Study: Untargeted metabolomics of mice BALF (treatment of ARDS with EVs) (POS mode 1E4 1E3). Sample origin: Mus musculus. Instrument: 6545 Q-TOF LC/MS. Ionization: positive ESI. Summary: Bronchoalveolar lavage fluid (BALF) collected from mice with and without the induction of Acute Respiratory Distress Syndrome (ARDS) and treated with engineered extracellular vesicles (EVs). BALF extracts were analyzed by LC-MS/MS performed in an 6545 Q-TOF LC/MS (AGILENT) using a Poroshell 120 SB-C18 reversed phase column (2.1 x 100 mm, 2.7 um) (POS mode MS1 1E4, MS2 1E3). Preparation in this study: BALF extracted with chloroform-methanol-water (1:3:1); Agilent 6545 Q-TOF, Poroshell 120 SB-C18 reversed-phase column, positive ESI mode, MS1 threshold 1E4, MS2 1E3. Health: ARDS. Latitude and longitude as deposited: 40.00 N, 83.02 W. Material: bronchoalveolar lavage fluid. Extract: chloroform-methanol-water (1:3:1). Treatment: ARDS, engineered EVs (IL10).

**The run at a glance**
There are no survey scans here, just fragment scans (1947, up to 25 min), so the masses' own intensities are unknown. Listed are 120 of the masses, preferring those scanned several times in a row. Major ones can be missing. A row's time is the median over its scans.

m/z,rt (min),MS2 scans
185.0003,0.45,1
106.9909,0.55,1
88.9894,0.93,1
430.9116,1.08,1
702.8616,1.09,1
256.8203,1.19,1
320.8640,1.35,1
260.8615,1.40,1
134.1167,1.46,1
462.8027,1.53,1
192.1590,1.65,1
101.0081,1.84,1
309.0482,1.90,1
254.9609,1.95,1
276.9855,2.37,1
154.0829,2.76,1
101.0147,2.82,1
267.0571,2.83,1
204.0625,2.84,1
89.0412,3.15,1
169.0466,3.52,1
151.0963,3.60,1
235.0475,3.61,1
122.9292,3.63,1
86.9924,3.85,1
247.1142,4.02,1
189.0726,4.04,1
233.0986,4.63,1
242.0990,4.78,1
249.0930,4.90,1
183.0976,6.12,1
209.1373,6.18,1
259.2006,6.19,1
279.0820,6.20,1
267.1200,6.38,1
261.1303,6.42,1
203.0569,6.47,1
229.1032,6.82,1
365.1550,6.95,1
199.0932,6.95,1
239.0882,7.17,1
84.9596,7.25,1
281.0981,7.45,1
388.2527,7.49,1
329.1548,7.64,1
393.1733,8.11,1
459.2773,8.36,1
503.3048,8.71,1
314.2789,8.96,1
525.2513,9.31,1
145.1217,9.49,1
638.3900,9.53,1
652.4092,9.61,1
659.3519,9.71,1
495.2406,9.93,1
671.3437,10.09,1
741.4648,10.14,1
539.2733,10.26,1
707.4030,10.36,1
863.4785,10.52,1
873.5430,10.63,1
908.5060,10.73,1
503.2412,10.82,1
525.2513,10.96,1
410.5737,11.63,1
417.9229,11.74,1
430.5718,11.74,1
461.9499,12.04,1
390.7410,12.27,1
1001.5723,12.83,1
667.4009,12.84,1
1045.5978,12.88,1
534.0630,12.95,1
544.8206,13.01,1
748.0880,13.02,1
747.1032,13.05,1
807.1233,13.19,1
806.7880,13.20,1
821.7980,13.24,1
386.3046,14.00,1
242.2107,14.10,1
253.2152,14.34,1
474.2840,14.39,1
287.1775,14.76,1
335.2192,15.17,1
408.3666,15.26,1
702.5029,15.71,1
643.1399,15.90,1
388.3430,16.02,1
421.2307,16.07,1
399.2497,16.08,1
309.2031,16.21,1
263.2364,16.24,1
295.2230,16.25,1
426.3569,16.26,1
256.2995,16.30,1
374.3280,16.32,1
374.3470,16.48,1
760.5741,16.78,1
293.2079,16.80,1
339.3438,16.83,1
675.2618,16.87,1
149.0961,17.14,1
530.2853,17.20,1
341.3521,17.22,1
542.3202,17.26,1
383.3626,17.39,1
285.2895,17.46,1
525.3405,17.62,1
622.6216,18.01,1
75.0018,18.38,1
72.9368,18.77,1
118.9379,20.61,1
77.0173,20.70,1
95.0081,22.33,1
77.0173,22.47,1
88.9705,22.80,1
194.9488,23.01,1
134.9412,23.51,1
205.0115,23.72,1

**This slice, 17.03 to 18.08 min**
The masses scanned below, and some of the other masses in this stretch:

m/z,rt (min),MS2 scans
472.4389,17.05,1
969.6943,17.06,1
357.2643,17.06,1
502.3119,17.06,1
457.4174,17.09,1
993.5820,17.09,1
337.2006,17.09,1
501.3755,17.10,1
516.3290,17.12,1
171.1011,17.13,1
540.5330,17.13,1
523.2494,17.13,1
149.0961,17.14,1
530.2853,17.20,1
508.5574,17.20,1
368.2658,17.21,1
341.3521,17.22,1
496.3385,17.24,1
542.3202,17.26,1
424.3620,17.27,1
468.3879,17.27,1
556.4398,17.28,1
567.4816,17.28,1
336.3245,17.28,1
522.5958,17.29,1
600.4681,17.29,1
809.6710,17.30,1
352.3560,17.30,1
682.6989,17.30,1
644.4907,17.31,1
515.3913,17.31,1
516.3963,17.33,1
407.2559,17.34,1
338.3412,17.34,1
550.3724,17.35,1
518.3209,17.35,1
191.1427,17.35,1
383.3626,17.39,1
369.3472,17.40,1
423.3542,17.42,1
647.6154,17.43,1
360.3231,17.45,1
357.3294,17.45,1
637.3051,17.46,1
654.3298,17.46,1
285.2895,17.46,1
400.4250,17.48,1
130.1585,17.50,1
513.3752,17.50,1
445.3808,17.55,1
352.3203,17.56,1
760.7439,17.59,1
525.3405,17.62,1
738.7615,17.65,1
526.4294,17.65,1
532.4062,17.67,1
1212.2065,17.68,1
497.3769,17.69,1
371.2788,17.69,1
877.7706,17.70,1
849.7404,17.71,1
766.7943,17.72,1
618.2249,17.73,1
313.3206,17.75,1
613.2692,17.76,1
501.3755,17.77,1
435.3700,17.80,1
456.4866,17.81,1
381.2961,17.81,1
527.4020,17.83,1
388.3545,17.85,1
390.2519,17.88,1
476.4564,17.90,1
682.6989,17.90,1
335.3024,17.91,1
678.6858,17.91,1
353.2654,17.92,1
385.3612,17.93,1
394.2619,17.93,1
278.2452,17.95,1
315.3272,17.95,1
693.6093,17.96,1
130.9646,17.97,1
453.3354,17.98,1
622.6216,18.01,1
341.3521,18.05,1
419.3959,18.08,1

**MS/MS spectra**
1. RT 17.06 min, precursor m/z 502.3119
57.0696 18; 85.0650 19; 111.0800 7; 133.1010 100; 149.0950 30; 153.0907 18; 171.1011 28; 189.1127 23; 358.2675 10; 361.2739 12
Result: Ion formula C29H44NO6+; adduct and structure open. Estimated probability 1.00. Likely class: Benzene and substituted derivatives.
Fragment ions: 57.0696: C4H9+; 85.0650: C5H9O+; 111.0800: C7H11O+; 133.1010: C10H13+; 149.0950: C10H13O+; 153.0907: C9H13O2+; 171.1011: C9H15O3+; 189.1127: C12H15NO+•

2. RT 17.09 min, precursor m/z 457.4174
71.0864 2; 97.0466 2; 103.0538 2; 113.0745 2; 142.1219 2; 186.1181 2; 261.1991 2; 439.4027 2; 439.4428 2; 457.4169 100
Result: No confident match or formula.

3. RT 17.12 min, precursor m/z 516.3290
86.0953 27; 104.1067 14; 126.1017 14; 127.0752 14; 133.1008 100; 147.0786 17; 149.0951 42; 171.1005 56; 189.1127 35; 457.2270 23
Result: Unassigned.

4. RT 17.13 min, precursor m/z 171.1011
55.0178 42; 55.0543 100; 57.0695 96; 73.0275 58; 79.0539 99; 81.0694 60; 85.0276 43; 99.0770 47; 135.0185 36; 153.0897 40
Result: Ion formula C9H15O3+; adduct and structure open. Estimated probability 0.99.
Fragment ions: 55.0178: C3H3O+; 55.0543: C4H7+; 57.0695: C4H9+; 73.0275: C3H5O2+ (C6H10O lost); 79.0539: C6H7+ (C3H8O3 lost); 81.0694: C6H9+ (C3H6O3 lost); 85.0276: C4H5O2+ (C5H10O lost); 153.0897: C9H13O2+ (H2O lost)

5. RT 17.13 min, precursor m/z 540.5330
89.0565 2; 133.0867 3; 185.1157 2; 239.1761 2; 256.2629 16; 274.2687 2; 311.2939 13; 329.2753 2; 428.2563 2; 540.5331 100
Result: Ion formula C34H70NO3+; adduct and structure open. Estimated probability 0.97. Likely class: Fatty Acyls.
Fragment ions: 185.1157: C10H17O3+; 256.2629: C16H34NO+; 311.2939: C20H39O2+; 540.5331: precursor

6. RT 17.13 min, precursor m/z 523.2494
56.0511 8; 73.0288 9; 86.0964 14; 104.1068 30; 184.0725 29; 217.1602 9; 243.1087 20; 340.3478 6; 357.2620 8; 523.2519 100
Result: Unassigned.

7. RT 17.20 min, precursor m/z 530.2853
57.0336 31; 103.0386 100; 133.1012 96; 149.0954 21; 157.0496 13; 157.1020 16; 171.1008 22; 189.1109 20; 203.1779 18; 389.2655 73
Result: Ion formula C26H45NO8P+; adduct and structure open. Estimated probability 0.96. Likely class: Glycerophospholipids.
Fragment ions: 57.0336: C3H5O+; 103.0386: C4H7O3+; 133.1012: C10H13+; 149.0954: C10H13O+; 157.0496: C7H9O4+; 171.1008: C9H15O3+; 189.1109: C9H17O4+; 203.1779: C15H23+; 389.2655: C24H37O4+

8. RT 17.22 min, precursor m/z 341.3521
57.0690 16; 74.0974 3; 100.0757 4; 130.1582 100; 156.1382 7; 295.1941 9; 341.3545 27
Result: Likely formula C21H44N2O ([M+H]+, ion C21H45N2O+). Estimated probability 0.98. Likely class: Organic carbonic acids and derivatives.
Fragment ions: 57.0690: C4H9+; 130.1582: C8H20N+; 156.1382: C9H18NO+; 341.3545: precursor
Chance of each structure for C21H44N2O [M+H]+: 1,1-dibutyl-3-dodecylurea, CCCCCCCCCCCCNC(=O)N(CCCC)CCCC, p=48%; something else, p=52%

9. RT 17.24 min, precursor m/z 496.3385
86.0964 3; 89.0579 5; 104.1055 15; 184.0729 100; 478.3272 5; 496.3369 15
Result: lysophosphatidylcholine; LPC 16:0; C24H50NO7P; [M+H]+.
Fragment ions: 104.1055: C5H14NO+; 184.0729: C5H15NO4P+; 478.3272: C24H49NO6P+ (H2O lost); 496.3369: precursor

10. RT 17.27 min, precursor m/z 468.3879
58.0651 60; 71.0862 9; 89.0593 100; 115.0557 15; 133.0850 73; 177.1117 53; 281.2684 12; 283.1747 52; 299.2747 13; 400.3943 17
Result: Ion formula C24H54NO7+; adduct and structure open. Estimated probability 0.95. Likely class: Organooxygen compounds.
Fragment ions: 283.1747: C12H27O7+

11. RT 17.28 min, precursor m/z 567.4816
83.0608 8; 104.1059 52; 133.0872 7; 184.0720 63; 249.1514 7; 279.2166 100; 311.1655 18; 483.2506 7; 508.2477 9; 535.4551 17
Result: Precursor loses CH4O to 535.4551.

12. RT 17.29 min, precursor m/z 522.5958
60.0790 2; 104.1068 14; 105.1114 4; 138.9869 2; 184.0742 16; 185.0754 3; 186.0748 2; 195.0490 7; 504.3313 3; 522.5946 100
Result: No confident match or formula.

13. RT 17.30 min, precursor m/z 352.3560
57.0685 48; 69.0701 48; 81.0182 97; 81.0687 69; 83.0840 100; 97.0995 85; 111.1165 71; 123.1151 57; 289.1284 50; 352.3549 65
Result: Not annotated.

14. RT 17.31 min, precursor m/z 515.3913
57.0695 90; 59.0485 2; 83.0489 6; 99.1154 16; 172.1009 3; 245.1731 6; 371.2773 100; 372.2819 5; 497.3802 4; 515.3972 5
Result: Tentatively CCCCC(CC)C(=O)OCC(CO)(COC(=O)C(CC)CCCC)COC(=O)C(CC)CCCC or a related isomer (C29H54O7, [M+H]+). Estimated probability 0.51. Likely class: Fatty Acyls.
Fragment ions: 57.0695: C4H9+; 83.0489: C5H7O+; 99.1154: C7H15+; 245.1731: C13H25O4+; 371.2773: C21H39O5+; 515.3972: precursor
Chance of each structure for C29H54O7 [M+H]+: CCCCC(CC)C(=O)OCC(CO)(COC(=O)C(CC)CCCC)COC(=O)C(CC)CCCC, p=41%; CCCC(CCC)C(=O)OCC(CO)(COC(=O)C(CCC)CCC)COC(=O)C(CCC)CCC (in silico), p=8%; something else, p=51%

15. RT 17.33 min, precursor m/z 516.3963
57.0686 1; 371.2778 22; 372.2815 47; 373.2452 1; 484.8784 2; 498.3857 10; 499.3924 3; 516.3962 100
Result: Ion formula C29H55O7+; adduct and structure open. What was isolated is the M+1 isotope of that ion.

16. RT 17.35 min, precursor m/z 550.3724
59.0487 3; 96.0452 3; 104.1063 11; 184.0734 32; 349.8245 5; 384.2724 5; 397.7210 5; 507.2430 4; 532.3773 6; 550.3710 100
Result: No annotation.

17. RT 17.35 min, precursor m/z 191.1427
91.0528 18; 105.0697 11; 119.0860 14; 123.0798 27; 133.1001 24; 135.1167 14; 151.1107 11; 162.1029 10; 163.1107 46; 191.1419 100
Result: Ion formula C13H19O+; adduct and structure open. Estimated probability 0.99.
Fragment ions: 91.0528: C7H7+; 105.0697: C8H9+ (C5H10O lost); 123.0798: C8H11O+ (C5H8 lost); 133.1001: C10H13+ (C3H6O lost); 135.1167: C10H15+ (C3H4O lost); 151.1107: C10H15O+ (C3H4 lost); 162.1029: C11H14O+•; 163.1107: C11H15O+ (C2H4 lost); 191.1419: precursor

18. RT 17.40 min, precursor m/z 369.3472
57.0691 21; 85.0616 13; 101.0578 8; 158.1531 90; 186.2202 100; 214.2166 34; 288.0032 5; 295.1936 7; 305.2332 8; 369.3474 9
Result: Formula candidates: C22H45N2O2+, score 0.60. The first would be C22H44N2O2 as [M+H]+. Under C22H45N2O2+: peaks explained: 214.2166 C13H28NO+, 186.2202 C12H28N+, 158.1531 C9H20NO+, 57.0691 C4H9+.

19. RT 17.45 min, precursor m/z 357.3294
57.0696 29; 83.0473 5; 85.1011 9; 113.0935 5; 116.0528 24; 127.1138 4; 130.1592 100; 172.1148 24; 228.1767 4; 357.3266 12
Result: Likely formula C21H44N2S ([M+H]+, ion C21H45N2S+). Estimated probability 0.95. Likely class: Thioureas.
Fragment ions: 57.0696: C4H9+; 85.1011: C6H13+; 116.0528: C5H10NS+; 130.1592: C8H20N+; 172.1148: C9H18NS+; 357.3266: precursor
Chance of each structure for C21H44N2S [M+H]+: CCCCCCCCCCCCNC(=S)N(CCCC)CCCC (in silico), p=22%; something else, p=78%

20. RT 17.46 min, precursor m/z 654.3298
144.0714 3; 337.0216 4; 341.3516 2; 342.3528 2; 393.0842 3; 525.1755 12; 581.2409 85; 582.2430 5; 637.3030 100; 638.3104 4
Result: Best ion formula, uncertain: C33H54NO8P2+. The call may need more than this one scan. Estimated probability 0.68.
Fragment ions: 525.1755: C25H35O8P2+; 581.2409: C29H43O8P2+ (C4H11N lost); 637.3030: C33H51O8P2+ (NH3 lost)
Chance of each structure for C33H50O8P2 [M+NH4]+: CC(C)(C)c1ccc(OP2(=O)OCC3(CO2)COP(=O)(Oc2ccc(C(C)(C)C)cc2C(C)(C)C)OC3)c(C(C)(C)C)c1, p=34%; something else, p=66%

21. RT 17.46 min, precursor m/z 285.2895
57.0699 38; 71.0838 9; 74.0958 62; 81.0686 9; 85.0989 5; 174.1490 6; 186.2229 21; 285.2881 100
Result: Likely formula C17H36N2O ([M+H]+, ion C17H37N2O+). Estimated probability 0.99. Likely class: Organic carbonic acids and derivatives.
Fragment ions: 57.0699: C4H9+; 74.0958: C4H12N+; 81.0686: C6H9+; 285.2881: precursor
Chance of each structure for C17H36N2O [M+H]+: 1-butyl-3-dodecylurea, CCCCCCCCCCCCNC(=O)NCCCC, p=19%; something else, p=81%

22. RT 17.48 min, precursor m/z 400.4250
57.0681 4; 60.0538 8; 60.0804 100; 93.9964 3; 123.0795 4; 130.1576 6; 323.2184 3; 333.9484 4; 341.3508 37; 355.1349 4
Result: Precursor loses C3H9N to 341.3508. Formula candidates: C24H54N3O+, score 0.13.

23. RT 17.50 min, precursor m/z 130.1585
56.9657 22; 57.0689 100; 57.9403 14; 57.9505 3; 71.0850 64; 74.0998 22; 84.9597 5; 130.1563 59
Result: Precursor loses C3H9N to 71.0850. Formula candidates: C8H20N+, score 0.71. Under C8H20N+: assigned ions: 71.0850 C5H11+, 57.0689 C4H9+.

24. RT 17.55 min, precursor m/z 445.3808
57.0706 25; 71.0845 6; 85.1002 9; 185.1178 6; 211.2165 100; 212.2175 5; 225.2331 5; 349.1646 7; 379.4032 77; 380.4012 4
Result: No confident match or formula.

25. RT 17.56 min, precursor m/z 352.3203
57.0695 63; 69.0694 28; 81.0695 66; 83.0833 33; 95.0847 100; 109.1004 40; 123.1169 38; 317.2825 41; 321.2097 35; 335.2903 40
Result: Ion formula C22H42NO2+; adduct and structure open. Estimated probability 0.92.
Fragment ions: 57.0695: C4H9+; 69.0694: C5H9+; 81.0695: C6H9+; 95.0847: C7H11+; 109.1004: C8H13+; 123.1169: C9H15+; 317.2825: C22H37O+ (H2O + NH3 lost)

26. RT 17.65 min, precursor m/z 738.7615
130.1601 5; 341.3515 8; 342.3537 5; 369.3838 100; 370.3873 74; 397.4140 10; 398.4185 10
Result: Best ion formula, uncertain: C46H97N4O2+. What was isolated is the M+1 isotope of that ion. Estimated probability 0.66.

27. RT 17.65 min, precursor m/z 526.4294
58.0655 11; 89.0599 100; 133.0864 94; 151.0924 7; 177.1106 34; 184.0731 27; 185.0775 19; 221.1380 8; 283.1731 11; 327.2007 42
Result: Likely formula C27H56O8 ([M+NH4]+, ion C27H60NO8+). Estimated probability 0.95. Likely class: Organooxygen compounds.
Fragment ions: 283.1731: C12H27O7+; 327.2007: C14H31O8+
Chance of each structure for C27H56O8 [M+NH4]+: CCCCCCCCCCCCCOCCOCCOCCOCCOCCOCCOCCO, p=19%; CCCCCCCCCCCC(C)OCCOCCOCCOCCOCCOCCOCCO (in silico), p=10%; something else, p=71%

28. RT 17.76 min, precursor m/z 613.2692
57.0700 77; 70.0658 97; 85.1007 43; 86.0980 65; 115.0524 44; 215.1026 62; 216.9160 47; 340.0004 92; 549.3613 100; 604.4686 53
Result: No annotation.

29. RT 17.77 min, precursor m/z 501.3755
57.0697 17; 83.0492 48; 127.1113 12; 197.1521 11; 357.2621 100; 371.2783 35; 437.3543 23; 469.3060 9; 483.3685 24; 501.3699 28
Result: Best ion formula, uncertain: C28H53O7+. Estimated probability 0.59.
Fragment ions: 57.0697: C4H9+; 83.0492: C5H7O+; 127.1113: C8H15O+; 197.1521: C12H21O2+; 357.2621: C20H37O5+; 371.2783: C21H39O5+

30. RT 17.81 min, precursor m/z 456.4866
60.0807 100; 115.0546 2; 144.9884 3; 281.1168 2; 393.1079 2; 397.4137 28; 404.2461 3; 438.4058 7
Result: Precursor loses C3H9N to 397.4137. Formula candidates: C28H62N3O+, score 0.10.

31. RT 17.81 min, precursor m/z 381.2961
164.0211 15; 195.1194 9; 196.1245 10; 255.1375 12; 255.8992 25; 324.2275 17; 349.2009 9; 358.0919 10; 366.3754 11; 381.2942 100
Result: Best ion formula, uncertain: C21H42NaO4+. This ion alone may not settle the call.

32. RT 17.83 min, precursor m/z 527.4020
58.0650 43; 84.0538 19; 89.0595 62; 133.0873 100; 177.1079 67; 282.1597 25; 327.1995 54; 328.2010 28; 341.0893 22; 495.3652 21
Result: Not annotated.

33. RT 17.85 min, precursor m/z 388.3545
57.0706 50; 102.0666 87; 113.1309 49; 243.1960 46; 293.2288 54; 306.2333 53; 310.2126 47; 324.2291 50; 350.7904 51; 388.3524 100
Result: Best ion formula, uncertain: C24H47NNaO+. This ion alone may not settle the call. Much of the strong signal is not assigned to this ion.

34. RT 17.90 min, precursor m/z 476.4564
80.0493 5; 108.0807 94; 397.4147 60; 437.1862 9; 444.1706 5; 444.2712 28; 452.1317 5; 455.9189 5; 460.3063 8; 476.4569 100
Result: No annotation.

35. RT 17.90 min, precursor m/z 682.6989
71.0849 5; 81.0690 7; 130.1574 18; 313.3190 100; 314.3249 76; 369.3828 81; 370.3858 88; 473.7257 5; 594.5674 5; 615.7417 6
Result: Unassigned.

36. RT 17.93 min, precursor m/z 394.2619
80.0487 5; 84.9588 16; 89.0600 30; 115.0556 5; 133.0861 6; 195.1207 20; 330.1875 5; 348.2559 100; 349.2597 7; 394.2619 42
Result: Best ion formula, uncertain: C19H40NO5S+. Estimated probability 0.59. Likely class: Carboxylic acids and derivatives.
Fragment ions: 80.0487: C5H6N+; 195.1207: C8H19O5+; 348.2559: C18H38NO3S+ (CH2O2 lost); 394.2619: precursor

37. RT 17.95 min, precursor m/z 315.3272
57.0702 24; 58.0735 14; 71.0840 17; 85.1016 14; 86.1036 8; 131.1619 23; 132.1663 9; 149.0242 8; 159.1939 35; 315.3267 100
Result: No annotation.

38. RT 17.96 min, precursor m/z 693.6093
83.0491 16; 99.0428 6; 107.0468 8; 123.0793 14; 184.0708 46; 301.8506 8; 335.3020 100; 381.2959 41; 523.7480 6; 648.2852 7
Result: No annotation.

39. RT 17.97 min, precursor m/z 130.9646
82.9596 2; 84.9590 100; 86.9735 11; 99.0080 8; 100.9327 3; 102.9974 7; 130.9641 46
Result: Likely inorganic or metal-containing ion. This scan alone may not settle the call. Estimated probability 0.78.

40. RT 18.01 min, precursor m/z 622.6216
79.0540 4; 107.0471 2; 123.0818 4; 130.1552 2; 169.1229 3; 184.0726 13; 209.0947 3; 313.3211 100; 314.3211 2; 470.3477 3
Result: Formula candidates: C39H80N3O2+, score 0.12.

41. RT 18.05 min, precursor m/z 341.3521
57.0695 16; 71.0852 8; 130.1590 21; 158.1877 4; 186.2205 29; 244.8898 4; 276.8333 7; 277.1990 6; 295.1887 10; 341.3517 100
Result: Best ion formula, uncertain: C21H45N2O+. Estimated probability 0.61.
Fragment ions: 57.0695: C4H9+; 71.0852: C5H11+; 130.1590: C8H20N+; 186.2205: C12H28N+; 341.3517: precursor
Chance of each structure for C21H44N2O [M+H]+: 1-dodecyl-3-octylurea, CCCCCCCCCCCCNC(=O)NCCCCCCCC, p=20%; 1-dodecyl-3-(2,2,3,3-tetramethylbutyl)urea, CCCCCCCCCCCCNC(=O)NCC(C)(C)C(C)(C)C, p=14%; icosylurea, CCCCCCCCCCCCCCCCCCCCNC(N)=O, p=4%; something else, p=62%

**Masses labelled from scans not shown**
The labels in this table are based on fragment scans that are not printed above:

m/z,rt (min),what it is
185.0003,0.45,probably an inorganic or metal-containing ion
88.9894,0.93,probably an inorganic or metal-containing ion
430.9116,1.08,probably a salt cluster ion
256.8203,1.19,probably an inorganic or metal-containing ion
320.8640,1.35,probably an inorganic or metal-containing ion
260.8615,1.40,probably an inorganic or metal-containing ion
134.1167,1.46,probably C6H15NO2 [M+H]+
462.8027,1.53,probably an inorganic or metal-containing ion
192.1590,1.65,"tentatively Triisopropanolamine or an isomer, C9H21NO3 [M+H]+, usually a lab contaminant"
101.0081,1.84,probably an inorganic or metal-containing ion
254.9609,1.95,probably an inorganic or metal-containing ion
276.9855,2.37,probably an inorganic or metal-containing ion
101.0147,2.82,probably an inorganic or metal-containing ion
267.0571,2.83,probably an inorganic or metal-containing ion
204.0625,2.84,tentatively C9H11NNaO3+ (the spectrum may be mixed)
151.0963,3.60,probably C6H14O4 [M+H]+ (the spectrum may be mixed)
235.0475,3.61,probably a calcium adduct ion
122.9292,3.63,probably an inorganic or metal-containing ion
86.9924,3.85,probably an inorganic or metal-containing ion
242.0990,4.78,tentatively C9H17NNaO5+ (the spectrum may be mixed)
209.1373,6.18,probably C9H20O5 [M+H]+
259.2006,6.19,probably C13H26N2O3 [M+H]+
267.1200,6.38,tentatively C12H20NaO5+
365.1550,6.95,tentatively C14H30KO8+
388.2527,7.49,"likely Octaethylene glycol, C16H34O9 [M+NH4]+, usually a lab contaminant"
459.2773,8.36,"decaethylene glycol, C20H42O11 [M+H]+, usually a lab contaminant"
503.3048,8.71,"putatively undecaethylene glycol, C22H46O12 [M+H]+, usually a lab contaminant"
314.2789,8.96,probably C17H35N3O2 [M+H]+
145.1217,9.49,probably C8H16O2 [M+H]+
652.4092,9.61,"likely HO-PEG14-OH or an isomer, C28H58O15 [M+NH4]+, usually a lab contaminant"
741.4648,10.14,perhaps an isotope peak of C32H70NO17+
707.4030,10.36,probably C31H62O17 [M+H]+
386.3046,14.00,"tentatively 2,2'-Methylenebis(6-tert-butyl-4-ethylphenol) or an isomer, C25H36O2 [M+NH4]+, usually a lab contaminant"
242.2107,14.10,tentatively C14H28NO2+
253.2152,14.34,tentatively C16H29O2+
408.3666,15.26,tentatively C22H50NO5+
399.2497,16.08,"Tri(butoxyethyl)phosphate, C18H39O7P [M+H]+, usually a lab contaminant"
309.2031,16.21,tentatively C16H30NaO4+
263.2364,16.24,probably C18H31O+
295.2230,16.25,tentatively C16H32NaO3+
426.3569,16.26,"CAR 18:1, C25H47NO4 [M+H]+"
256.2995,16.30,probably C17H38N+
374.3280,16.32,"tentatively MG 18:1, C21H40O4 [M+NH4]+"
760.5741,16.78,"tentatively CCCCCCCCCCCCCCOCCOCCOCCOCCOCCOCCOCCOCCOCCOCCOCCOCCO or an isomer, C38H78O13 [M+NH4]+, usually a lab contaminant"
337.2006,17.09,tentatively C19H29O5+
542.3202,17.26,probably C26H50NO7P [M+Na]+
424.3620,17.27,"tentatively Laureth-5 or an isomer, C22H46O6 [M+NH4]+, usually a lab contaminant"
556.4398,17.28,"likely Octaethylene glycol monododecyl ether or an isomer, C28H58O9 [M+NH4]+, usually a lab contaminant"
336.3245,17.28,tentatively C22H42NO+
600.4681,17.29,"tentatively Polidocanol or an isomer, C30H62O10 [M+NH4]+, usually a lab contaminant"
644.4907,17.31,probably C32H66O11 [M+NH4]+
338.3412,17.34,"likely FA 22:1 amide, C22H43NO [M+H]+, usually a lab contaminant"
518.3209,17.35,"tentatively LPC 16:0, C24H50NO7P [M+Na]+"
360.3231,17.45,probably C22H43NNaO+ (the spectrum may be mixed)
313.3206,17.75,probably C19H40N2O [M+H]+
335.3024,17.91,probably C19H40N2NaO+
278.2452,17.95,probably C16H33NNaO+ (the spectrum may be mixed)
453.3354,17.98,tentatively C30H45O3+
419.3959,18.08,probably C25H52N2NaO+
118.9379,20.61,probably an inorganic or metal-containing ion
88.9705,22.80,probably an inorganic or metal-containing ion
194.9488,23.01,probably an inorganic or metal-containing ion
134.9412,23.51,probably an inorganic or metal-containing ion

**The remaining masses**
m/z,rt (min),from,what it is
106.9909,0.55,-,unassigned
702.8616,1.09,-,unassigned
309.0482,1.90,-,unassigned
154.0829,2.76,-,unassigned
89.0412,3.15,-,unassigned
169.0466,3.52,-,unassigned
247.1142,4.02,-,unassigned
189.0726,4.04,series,"likely a PEG-type polymer or detergent, one of a series 44.026 Da apart in neutral mass"
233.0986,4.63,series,"likely a PEG-type polymer or detergent, one of a series 44.026 Da apart in neutral mass"
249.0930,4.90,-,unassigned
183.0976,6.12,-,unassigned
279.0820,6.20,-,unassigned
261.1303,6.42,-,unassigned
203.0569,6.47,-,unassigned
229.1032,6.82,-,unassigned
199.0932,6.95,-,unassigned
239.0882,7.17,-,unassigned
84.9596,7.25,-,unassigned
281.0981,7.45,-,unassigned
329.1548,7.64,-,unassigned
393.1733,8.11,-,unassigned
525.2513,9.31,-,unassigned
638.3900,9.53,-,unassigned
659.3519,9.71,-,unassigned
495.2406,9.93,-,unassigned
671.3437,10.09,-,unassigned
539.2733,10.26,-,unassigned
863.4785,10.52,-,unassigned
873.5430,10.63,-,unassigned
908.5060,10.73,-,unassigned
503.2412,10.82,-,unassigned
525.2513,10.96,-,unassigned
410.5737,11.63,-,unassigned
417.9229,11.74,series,"likely a PEG-type polymer or detergent, one of a series 44.026 Da apart in neutral mass"
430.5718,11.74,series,"likely a PEG-type polymer or detergent, one of a series 44.026 Da apart in neutral mass"
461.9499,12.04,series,"likely a PEG-type polymer or detergent, one of a series 44.026 Da apart in neutral mass"
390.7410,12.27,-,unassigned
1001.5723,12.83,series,"likely a PEG-type polymer or detergent, one of a series 44.026 Da apart in neutral mass"
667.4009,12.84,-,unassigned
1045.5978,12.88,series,"likely a PEG-type polymer or detergent, one of a series 44.026 Da apart in neutral mass"
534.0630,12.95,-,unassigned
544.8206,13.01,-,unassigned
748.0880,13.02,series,"likely a PEG-type polymer or detergent, one of a series 44.026 Da apart in neutral mass"
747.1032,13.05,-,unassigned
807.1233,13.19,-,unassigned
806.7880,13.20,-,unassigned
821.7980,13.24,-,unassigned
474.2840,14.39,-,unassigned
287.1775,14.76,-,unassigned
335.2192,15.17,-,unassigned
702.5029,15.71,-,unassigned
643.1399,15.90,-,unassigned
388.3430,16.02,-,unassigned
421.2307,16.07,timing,"probably [M+Na]+ of the molecule that gives 399.2497 (Tri(butoxyethyl)phosphate), usually a lab contaminant"
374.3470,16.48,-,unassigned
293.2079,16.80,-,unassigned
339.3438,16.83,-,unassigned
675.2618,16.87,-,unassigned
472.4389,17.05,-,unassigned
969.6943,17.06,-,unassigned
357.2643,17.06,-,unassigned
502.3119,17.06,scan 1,C29H44NO6+
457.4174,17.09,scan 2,unassigned
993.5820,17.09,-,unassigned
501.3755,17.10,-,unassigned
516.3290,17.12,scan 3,unassigned
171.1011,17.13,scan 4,C9H15O3+
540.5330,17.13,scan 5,C34H70NO3+
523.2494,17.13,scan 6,unassigned
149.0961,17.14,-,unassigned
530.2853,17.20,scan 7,C26H45NO8P+
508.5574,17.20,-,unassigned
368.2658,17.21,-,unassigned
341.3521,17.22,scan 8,probably C21H44N2O [M+H]+
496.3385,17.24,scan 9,"LPC 16:0, C24H50NO7P [M+H]+"
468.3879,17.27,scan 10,C24H54NO7+
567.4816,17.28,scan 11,unassigned
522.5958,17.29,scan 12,unassigned
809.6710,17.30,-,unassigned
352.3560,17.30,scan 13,unassigned
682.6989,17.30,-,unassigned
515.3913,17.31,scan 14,"tentatively CCCCC(CC)C(=O)OCC(CO)(COC(=O)C(CC)CCCC)COC(=O)C(CC)CCCC or an isomer, C29H54O7 [M+H]+, usually a lab contaminant"
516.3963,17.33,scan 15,perhaps an isotope peak of C29H55O7+
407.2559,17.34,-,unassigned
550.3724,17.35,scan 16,unassigned
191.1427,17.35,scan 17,C13H19O+
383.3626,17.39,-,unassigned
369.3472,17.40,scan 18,unassigned
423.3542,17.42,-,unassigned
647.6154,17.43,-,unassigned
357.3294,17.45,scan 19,probably C21H44N2S [M+H]+
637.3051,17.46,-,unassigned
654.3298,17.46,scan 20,tentatively C33H54NO8P2+
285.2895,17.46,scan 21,probably C17H36N2O [M+H]+
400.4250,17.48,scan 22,unassigned
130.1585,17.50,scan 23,unassigned
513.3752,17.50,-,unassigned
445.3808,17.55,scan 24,unassigned
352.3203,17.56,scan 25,C22H42NO2+
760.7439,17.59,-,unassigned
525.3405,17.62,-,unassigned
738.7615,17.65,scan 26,perhaps an isotope peak of C46H97N4O2+
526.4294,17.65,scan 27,probably C27H56O8 [M+NH4]+
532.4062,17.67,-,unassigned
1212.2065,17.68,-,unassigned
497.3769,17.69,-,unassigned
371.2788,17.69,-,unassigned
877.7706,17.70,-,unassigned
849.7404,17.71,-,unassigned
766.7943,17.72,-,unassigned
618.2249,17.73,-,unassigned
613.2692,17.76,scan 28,unassigned
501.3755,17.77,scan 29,tentatively C28H53O7+
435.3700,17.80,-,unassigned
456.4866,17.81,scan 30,unassigned
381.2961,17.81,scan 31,tentatively C21H42NaO4+
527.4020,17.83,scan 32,unassigned
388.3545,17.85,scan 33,tentatively C24H47NNaO+ (the spectrum may be mixed)
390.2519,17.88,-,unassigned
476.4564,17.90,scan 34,unassigned
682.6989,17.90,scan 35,unassigned
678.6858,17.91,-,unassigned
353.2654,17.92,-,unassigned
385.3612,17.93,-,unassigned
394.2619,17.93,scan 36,tentatively C19H40NO5S+
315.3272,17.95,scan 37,unassigned
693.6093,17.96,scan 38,unassigned
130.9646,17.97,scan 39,probably an inorganic or metal-containing ion
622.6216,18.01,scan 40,unassigned
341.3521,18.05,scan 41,tentatively C21H45N2O+
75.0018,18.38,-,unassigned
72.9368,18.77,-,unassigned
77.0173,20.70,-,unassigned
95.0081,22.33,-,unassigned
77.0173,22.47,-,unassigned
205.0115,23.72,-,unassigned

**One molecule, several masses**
- At 16.08 min, 2 masses probably come from one molecule, Tri(butoxyethyl)phosphate (C18H39O7P), usually a lab contaminant: 399.2497 [M+H]+ and 421.2307 [M+Na]+.